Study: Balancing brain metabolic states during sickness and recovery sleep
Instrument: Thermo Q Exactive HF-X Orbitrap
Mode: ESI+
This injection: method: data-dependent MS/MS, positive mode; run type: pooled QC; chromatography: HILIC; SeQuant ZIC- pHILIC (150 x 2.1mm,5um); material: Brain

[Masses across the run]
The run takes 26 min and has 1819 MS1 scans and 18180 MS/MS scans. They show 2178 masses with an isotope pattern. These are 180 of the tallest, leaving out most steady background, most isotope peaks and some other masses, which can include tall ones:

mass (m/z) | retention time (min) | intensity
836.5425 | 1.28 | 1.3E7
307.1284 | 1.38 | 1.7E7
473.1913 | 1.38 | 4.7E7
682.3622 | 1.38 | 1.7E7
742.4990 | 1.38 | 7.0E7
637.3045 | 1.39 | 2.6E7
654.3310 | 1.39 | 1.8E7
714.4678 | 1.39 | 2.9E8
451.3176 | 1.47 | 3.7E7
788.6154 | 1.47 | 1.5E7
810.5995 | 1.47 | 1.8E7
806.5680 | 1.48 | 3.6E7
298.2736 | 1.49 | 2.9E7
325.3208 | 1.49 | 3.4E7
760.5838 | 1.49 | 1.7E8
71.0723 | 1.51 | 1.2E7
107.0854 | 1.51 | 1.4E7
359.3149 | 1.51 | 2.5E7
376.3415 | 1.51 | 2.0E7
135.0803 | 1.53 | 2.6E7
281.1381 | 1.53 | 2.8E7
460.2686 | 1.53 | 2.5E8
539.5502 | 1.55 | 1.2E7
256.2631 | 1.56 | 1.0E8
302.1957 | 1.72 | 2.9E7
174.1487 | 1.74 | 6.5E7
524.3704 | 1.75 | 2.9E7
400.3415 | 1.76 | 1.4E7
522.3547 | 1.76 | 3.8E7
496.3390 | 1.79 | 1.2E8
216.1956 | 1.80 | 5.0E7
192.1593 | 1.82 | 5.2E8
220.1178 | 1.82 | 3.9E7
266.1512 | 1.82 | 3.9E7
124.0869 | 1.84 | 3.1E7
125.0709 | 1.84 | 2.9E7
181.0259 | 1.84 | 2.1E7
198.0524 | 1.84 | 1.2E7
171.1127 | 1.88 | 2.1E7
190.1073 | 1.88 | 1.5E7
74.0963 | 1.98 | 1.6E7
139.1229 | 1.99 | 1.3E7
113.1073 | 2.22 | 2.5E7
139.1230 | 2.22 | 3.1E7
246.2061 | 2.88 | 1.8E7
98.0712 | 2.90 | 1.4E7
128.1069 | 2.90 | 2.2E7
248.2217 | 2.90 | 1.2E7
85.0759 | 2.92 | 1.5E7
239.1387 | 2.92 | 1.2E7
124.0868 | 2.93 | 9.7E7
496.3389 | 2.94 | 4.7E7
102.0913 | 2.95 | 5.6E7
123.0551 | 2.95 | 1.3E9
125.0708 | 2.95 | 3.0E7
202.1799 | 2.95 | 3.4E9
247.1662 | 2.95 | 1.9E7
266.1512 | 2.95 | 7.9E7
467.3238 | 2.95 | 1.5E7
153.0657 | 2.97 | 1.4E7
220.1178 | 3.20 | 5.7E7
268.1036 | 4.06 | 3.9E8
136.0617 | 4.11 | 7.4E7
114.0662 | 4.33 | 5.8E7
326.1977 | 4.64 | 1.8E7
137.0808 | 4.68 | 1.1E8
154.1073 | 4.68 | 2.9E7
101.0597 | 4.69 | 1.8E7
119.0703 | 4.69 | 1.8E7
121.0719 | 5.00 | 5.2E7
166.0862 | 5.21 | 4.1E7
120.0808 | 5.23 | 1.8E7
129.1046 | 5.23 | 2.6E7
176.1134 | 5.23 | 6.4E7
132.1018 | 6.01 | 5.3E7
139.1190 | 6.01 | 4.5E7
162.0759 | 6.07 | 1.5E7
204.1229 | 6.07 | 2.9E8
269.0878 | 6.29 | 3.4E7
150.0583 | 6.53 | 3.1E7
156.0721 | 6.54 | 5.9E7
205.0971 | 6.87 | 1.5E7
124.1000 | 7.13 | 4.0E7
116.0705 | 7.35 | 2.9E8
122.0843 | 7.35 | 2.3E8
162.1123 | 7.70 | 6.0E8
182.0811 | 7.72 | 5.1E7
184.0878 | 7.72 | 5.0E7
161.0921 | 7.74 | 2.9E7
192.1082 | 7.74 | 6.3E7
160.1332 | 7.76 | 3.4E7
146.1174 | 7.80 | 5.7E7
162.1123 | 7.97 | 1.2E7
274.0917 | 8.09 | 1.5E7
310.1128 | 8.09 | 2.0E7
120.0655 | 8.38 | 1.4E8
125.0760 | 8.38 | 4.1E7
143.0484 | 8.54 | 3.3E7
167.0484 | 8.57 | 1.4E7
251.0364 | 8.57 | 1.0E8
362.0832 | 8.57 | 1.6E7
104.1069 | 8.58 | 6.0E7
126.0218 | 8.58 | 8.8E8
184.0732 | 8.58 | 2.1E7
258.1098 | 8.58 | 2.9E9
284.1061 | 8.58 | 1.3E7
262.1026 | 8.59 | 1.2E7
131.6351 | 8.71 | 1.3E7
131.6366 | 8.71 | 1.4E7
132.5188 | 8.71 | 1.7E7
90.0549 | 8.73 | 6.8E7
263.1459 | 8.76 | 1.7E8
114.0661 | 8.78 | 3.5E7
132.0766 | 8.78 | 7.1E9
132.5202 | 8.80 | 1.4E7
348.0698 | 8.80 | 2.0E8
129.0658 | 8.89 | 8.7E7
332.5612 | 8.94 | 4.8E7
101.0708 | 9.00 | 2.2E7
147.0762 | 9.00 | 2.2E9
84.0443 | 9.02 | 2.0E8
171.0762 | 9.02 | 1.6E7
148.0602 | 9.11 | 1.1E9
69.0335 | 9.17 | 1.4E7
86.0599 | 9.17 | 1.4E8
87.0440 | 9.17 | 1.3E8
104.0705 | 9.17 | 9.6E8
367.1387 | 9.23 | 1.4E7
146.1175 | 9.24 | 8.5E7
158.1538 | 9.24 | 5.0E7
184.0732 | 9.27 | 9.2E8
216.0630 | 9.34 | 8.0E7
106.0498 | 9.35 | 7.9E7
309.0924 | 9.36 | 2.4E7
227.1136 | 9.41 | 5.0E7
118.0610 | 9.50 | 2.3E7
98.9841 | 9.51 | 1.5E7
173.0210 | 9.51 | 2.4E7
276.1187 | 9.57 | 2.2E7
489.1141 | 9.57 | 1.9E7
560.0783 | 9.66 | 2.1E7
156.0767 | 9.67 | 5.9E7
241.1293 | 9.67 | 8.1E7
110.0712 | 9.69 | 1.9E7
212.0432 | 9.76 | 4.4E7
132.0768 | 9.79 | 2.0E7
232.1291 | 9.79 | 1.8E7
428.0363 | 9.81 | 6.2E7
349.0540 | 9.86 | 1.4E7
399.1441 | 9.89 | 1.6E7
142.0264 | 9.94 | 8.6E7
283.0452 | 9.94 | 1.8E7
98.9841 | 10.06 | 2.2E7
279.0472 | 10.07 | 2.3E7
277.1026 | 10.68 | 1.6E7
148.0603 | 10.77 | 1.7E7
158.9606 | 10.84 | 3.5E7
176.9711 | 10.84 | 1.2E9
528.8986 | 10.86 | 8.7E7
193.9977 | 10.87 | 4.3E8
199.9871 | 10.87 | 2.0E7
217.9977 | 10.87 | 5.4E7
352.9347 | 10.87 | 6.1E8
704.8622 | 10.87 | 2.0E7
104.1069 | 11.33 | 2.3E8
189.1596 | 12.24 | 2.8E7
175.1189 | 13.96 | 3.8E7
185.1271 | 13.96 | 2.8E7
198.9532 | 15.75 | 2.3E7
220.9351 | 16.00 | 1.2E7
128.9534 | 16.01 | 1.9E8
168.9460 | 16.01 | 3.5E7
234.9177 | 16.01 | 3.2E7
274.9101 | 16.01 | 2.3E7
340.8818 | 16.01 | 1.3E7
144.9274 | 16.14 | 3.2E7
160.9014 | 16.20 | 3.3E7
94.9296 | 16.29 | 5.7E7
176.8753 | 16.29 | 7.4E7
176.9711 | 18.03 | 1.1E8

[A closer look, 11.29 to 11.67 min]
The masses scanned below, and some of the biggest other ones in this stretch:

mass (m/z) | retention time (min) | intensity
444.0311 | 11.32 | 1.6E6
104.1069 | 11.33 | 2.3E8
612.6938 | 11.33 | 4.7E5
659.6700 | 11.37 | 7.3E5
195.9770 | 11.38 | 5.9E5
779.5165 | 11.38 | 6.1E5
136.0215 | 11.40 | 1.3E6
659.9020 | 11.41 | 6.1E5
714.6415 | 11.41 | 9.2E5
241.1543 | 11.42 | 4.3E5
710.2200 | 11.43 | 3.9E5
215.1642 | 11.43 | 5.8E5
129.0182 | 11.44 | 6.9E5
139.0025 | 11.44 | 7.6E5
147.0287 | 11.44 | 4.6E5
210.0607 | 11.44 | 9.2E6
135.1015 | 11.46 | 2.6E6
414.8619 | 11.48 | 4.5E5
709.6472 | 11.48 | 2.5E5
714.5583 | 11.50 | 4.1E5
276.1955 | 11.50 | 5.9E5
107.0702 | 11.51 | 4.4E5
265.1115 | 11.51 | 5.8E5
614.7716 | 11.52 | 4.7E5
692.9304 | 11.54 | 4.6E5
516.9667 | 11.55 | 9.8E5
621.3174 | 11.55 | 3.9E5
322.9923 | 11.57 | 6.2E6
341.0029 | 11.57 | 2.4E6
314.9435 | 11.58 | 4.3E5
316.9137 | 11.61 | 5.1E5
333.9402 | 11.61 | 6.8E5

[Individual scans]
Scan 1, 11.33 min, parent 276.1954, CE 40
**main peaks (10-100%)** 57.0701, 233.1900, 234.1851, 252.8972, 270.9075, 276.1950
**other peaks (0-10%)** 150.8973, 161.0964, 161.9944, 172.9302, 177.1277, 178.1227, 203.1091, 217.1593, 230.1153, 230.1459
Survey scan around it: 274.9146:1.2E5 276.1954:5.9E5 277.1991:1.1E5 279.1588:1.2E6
The ion is C17H26NO2+.
Fragment ions:
  57.0701 C4H9+
  161.0964 C11H13O+
  177.1277 C12H17O+ loss of C5H9NO
  178.1227 C11H16NO+ loss of C6H10O
  217.1593 C15H21O+ loss of C2H5NO
  233.1900 C16H25O+ loss of HNCO
  234.1851 C15H24NO+ loss of C2H2O
  276.1950 C17H26NO2+ precursor

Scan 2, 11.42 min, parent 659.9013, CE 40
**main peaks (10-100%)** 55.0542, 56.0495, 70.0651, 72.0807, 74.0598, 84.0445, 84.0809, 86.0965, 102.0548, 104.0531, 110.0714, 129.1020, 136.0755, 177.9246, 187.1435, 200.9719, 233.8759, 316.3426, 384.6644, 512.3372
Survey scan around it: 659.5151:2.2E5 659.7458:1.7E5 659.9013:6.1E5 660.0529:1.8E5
By mass alone: 136.0755 C8H10NO+, 129.1020 C6H13N2O+, 110.0714 C5H8N3+, 102.0548 C4H8NO2+, 86.0965 C5H12N+, 84.0809 C5H10N+, 84.0445 C4H6NO+, 74.0598 C3H8NO+, 72.0807 C4H10N+, 70.0651 C4H8N+, 56.0495 C3H6N+, 55.0542 C4H7+. Commonly read as 110.0714 (histidine immonium), 86.0965 (leucine or isoleucine immonium), 84.0809 (lysine or pipecolate immonium), though other structures fit. No confident formula. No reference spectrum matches.

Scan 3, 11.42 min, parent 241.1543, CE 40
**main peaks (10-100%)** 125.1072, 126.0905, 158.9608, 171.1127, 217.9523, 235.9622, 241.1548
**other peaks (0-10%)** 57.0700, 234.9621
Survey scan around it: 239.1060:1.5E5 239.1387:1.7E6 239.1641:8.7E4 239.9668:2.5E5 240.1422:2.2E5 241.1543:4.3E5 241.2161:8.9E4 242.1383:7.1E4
Best ion formula, uncertain: C12H21N2O3+.
Fragment ions:
  57.0700 C4H9+
  125.1072 C7H13N2+
  126.0905 C7H12NO+
  171.1127 C8H15N2O2+ loss of C4H6O
  241.1548 C12H21N2O3+ precursor

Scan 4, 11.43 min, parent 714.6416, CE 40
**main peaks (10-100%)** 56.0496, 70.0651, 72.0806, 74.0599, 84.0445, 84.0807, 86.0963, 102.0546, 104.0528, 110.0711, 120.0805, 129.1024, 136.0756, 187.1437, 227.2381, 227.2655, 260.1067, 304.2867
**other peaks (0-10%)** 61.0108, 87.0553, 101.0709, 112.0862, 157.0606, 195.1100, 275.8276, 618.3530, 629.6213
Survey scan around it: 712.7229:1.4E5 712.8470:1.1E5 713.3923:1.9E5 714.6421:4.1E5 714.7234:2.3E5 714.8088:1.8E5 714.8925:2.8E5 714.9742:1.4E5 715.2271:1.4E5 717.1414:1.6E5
By mass alone: 157.0606 C6H9N2O3+, 136.0756 C8H10NO+, 129.1024 C6H13N2O+, 120.0805 C8H10N+, 112.0862 C5H10N3+, 110.0711 C5H8N3+, 102.0546 C4H8NO2+, 101.0709 C4H9N2O+, 87.0553 C3H7N2O+, 86.0963 C5H12N+, 84.0807 C5H10N+, 84.0445 C4H6NO+, 74.0599 C3H8NO+, 72.0806 C4H10N+, 70.0651 C4H8N+, 56.0496 C3H6N+. Commonly read as 120.0805 (phenylalanine immonium), 110.0711 (histidine immonium), 86.0963 (leucine or isoleucine immonium), though other structures fit. No confident formula. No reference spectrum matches. The spectrum may be mixed.

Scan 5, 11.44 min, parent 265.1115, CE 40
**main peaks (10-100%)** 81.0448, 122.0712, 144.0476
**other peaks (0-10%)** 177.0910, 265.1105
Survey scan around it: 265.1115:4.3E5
The ion is C12H17N4OS+. Likely class: Diazines.
Fragment ions:
  81.0448 C4H5N2+
  122.0712 C6H8N3+
  144.0476 C6H10NOS+
  265.1105 C12H17N4OS+ precursor

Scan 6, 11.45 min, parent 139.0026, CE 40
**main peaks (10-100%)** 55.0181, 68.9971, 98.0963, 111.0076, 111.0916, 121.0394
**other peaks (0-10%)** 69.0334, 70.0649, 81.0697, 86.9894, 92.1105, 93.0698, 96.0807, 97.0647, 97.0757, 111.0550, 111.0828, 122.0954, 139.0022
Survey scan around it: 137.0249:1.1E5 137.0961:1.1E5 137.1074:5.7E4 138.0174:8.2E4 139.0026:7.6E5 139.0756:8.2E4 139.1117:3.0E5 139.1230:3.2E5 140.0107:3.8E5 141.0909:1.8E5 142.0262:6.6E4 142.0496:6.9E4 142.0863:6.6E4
Best ion formula, uncertain: C6H3O4+. Possibly formed in the source.
Fragment ions:
  55.0181 C3H3O+ loss of C3O3
  68.9971 C3HO2+ loss of C3H2O2
  111.0076 C5H3O3+ loss of CO
  139.0022 C6H3O4+ precursor

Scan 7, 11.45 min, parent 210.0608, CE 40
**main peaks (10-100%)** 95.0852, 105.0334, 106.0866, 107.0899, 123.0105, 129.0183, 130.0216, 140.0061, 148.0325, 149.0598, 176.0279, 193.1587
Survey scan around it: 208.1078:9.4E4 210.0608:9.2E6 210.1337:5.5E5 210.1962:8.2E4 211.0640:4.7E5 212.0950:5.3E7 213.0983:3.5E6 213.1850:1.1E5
The ion is C6H12NO7+. This scan alone may not settle the call. Much of the strong signal is not assigned to this ion.

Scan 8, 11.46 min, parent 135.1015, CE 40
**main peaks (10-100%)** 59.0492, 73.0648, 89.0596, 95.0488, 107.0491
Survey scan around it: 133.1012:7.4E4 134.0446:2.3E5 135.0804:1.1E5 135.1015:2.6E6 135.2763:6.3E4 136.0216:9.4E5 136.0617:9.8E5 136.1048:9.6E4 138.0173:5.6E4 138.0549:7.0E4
Ion C6H15O3+, likely [M+H]+ of C6H14O3; structure open. Likely class: Organooxygen compounds.
Chance of each structure for C6H14O3 [M+H]+:
  2-(2-Ethoxyethoxy)ethanol, CCOCCOCCO 41%
  3-methoxypentane-1,2-diol, CCC(OC)C(O)CO (in silico) 3%
  other 56%
Fragment ions:
  59.0492 C3H7O+ loss of C3H8O2
  73.0648 C4H9O+ loss of C2H6O2
  89.0596 C4H9O2+ loss of C2H6O

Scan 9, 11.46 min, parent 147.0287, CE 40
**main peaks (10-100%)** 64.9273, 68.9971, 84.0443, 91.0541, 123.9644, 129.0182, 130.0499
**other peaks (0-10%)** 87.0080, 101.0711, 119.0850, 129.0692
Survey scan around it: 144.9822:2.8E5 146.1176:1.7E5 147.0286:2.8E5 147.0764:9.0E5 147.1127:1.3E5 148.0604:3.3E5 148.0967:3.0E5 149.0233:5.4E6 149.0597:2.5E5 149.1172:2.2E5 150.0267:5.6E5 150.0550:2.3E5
Best ion formula, uncertain: C5H7O5+. Possibly formed in the source. Much of the strong signal is not assigned to this ion. The spectrum may be mixed.

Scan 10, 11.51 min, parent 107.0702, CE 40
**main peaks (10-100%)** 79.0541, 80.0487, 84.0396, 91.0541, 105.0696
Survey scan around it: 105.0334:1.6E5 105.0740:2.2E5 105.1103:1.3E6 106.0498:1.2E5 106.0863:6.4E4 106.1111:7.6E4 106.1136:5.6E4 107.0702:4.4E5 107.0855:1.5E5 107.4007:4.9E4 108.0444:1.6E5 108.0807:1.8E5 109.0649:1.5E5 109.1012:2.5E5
The ion is C4H11O3+. This scan alone may not settle the call.

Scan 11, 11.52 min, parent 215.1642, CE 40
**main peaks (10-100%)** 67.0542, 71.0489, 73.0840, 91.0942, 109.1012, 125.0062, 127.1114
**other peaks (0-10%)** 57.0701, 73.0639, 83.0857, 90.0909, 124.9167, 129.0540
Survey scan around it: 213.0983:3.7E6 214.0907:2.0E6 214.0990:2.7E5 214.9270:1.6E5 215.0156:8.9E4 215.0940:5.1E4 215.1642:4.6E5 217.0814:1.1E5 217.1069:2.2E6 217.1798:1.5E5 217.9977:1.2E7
Ion C12H23O3+, likely [M+H]+ of C12H22O3; structure open.
Fragment ions:
  57.0701 C4H9+
  67.0542 C5H7+
  71.0489 C4H7O+
  73.0639 C4H9O+
  83.0857 C6H11+
  109.1012 C8H13+
  127.1114 C8H15O+ loss of C4H8O2
  129.0540 C6H9O3+ loss of C6H14

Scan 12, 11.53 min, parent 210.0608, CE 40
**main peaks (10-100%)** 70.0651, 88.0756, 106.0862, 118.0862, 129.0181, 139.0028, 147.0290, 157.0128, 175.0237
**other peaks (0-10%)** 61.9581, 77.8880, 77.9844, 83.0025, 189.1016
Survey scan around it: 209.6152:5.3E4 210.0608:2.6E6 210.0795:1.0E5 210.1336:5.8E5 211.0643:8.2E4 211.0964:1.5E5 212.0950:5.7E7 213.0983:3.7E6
The ion is C6H12NO7+. Likely class: Carboxylic acids and derivatives.
Fragment ions:
  129.0181 C5H5O4+
  147.0290 C5H7O5+ loss of CH5NO2
  157.0128 C6H5O5+ loss of 2 H2O + NH3
  175.0237 C6H7O6+ loss of H2O + NH3

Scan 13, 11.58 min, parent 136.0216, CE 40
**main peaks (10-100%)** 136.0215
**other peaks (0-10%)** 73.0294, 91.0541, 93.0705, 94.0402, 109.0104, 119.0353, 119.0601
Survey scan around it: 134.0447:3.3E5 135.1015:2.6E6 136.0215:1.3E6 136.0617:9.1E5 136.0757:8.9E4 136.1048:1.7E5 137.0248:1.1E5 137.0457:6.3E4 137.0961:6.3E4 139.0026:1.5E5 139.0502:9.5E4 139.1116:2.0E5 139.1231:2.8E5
Best ion formula, uncertain: C7H6NS+.

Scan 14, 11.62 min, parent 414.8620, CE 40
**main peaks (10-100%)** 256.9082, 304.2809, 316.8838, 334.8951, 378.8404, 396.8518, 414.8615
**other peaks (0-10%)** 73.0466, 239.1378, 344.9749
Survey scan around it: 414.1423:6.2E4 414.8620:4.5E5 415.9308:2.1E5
Losses from the precursor: H2O to 396.8518, 2 H2O to 378.8404, HPO3 to 334.8951. No confident formula. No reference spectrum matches.

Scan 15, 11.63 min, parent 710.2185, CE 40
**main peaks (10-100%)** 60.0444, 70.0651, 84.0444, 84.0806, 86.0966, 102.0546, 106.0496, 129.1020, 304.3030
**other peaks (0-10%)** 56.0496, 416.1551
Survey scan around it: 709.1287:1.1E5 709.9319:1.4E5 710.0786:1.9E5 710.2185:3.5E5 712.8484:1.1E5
By mass alone: 129.1020 C6H13N2O+, 106.0496 C3H8NO3+, 102.0546 C4H8NO2+, 86.0966 C5H12N+, 84.0806 C5H10N+, 84.0444 C4H6NO+, 70.0651 C4H8N+, 60.0444 C2H6NO+, 56.0496 C3H6N+. Commonly read as 86.0966 (leucine or isoleucine immonium), 84.0806 (lysine or pipecolate immonium), 84.0444 (glutamate or glutamine fragment), though other structures fit. Candidate ion formulas, none certain: C34H36N3O14+, score 0.18. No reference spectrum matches.

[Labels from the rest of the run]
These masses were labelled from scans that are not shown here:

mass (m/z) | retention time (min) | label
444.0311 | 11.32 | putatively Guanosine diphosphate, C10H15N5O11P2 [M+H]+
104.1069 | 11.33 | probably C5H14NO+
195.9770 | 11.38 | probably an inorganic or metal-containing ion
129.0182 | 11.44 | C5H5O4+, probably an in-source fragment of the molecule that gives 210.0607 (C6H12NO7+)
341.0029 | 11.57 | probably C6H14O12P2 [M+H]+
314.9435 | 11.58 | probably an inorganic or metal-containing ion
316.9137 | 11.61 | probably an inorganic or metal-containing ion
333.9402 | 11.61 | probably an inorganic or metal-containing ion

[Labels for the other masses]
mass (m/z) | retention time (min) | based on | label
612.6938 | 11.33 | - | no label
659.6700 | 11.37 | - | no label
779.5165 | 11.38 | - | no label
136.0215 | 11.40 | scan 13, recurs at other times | tentatively C7H6NS+ (perhaps background, or a peak's tail)
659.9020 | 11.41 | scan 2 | no label
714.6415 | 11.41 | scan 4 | no label
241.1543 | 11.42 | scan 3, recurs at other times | tentatively C12H21N2O3+ (perhaps background, or a peak's tail)
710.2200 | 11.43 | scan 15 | no label
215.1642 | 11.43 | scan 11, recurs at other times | probably C12H22O3 [M+H]+ (perhaps background, or a peak's tail)
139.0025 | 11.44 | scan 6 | tentatively C6H3O4+
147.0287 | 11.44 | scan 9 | tentatively C5H7O5+ (the spectrum may be mixed)
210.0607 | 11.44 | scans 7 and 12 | probably C6H12NO7+ (the spectrum may be mixed)
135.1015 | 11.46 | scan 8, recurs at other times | probably C6H14O3 [M+H]+ (perhaps background, or a peak's tail)
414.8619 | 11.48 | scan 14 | no label
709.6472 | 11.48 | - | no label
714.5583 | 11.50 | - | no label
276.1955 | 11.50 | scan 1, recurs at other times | C17H26NO2+ (perhaps background, or a peak's tail)
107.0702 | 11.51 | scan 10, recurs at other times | probably C4H11O3+ (perhaps background, or a peak's tail)
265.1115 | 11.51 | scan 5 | C12H17N4OS+
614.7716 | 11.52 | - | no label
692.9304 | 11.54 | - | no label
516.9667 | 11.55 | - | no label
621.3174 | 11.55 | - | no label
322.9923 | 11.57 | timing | probably [M+H-H2O]+ of the molecule that gives 341.0029 (C6H14O12P2)

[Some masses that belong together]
- At 11.57 min, 2 masses probably come from one molecule, C6H14O12P2: 341.0029 [M+H]+ and 322.9923 [M+H-H2O]+.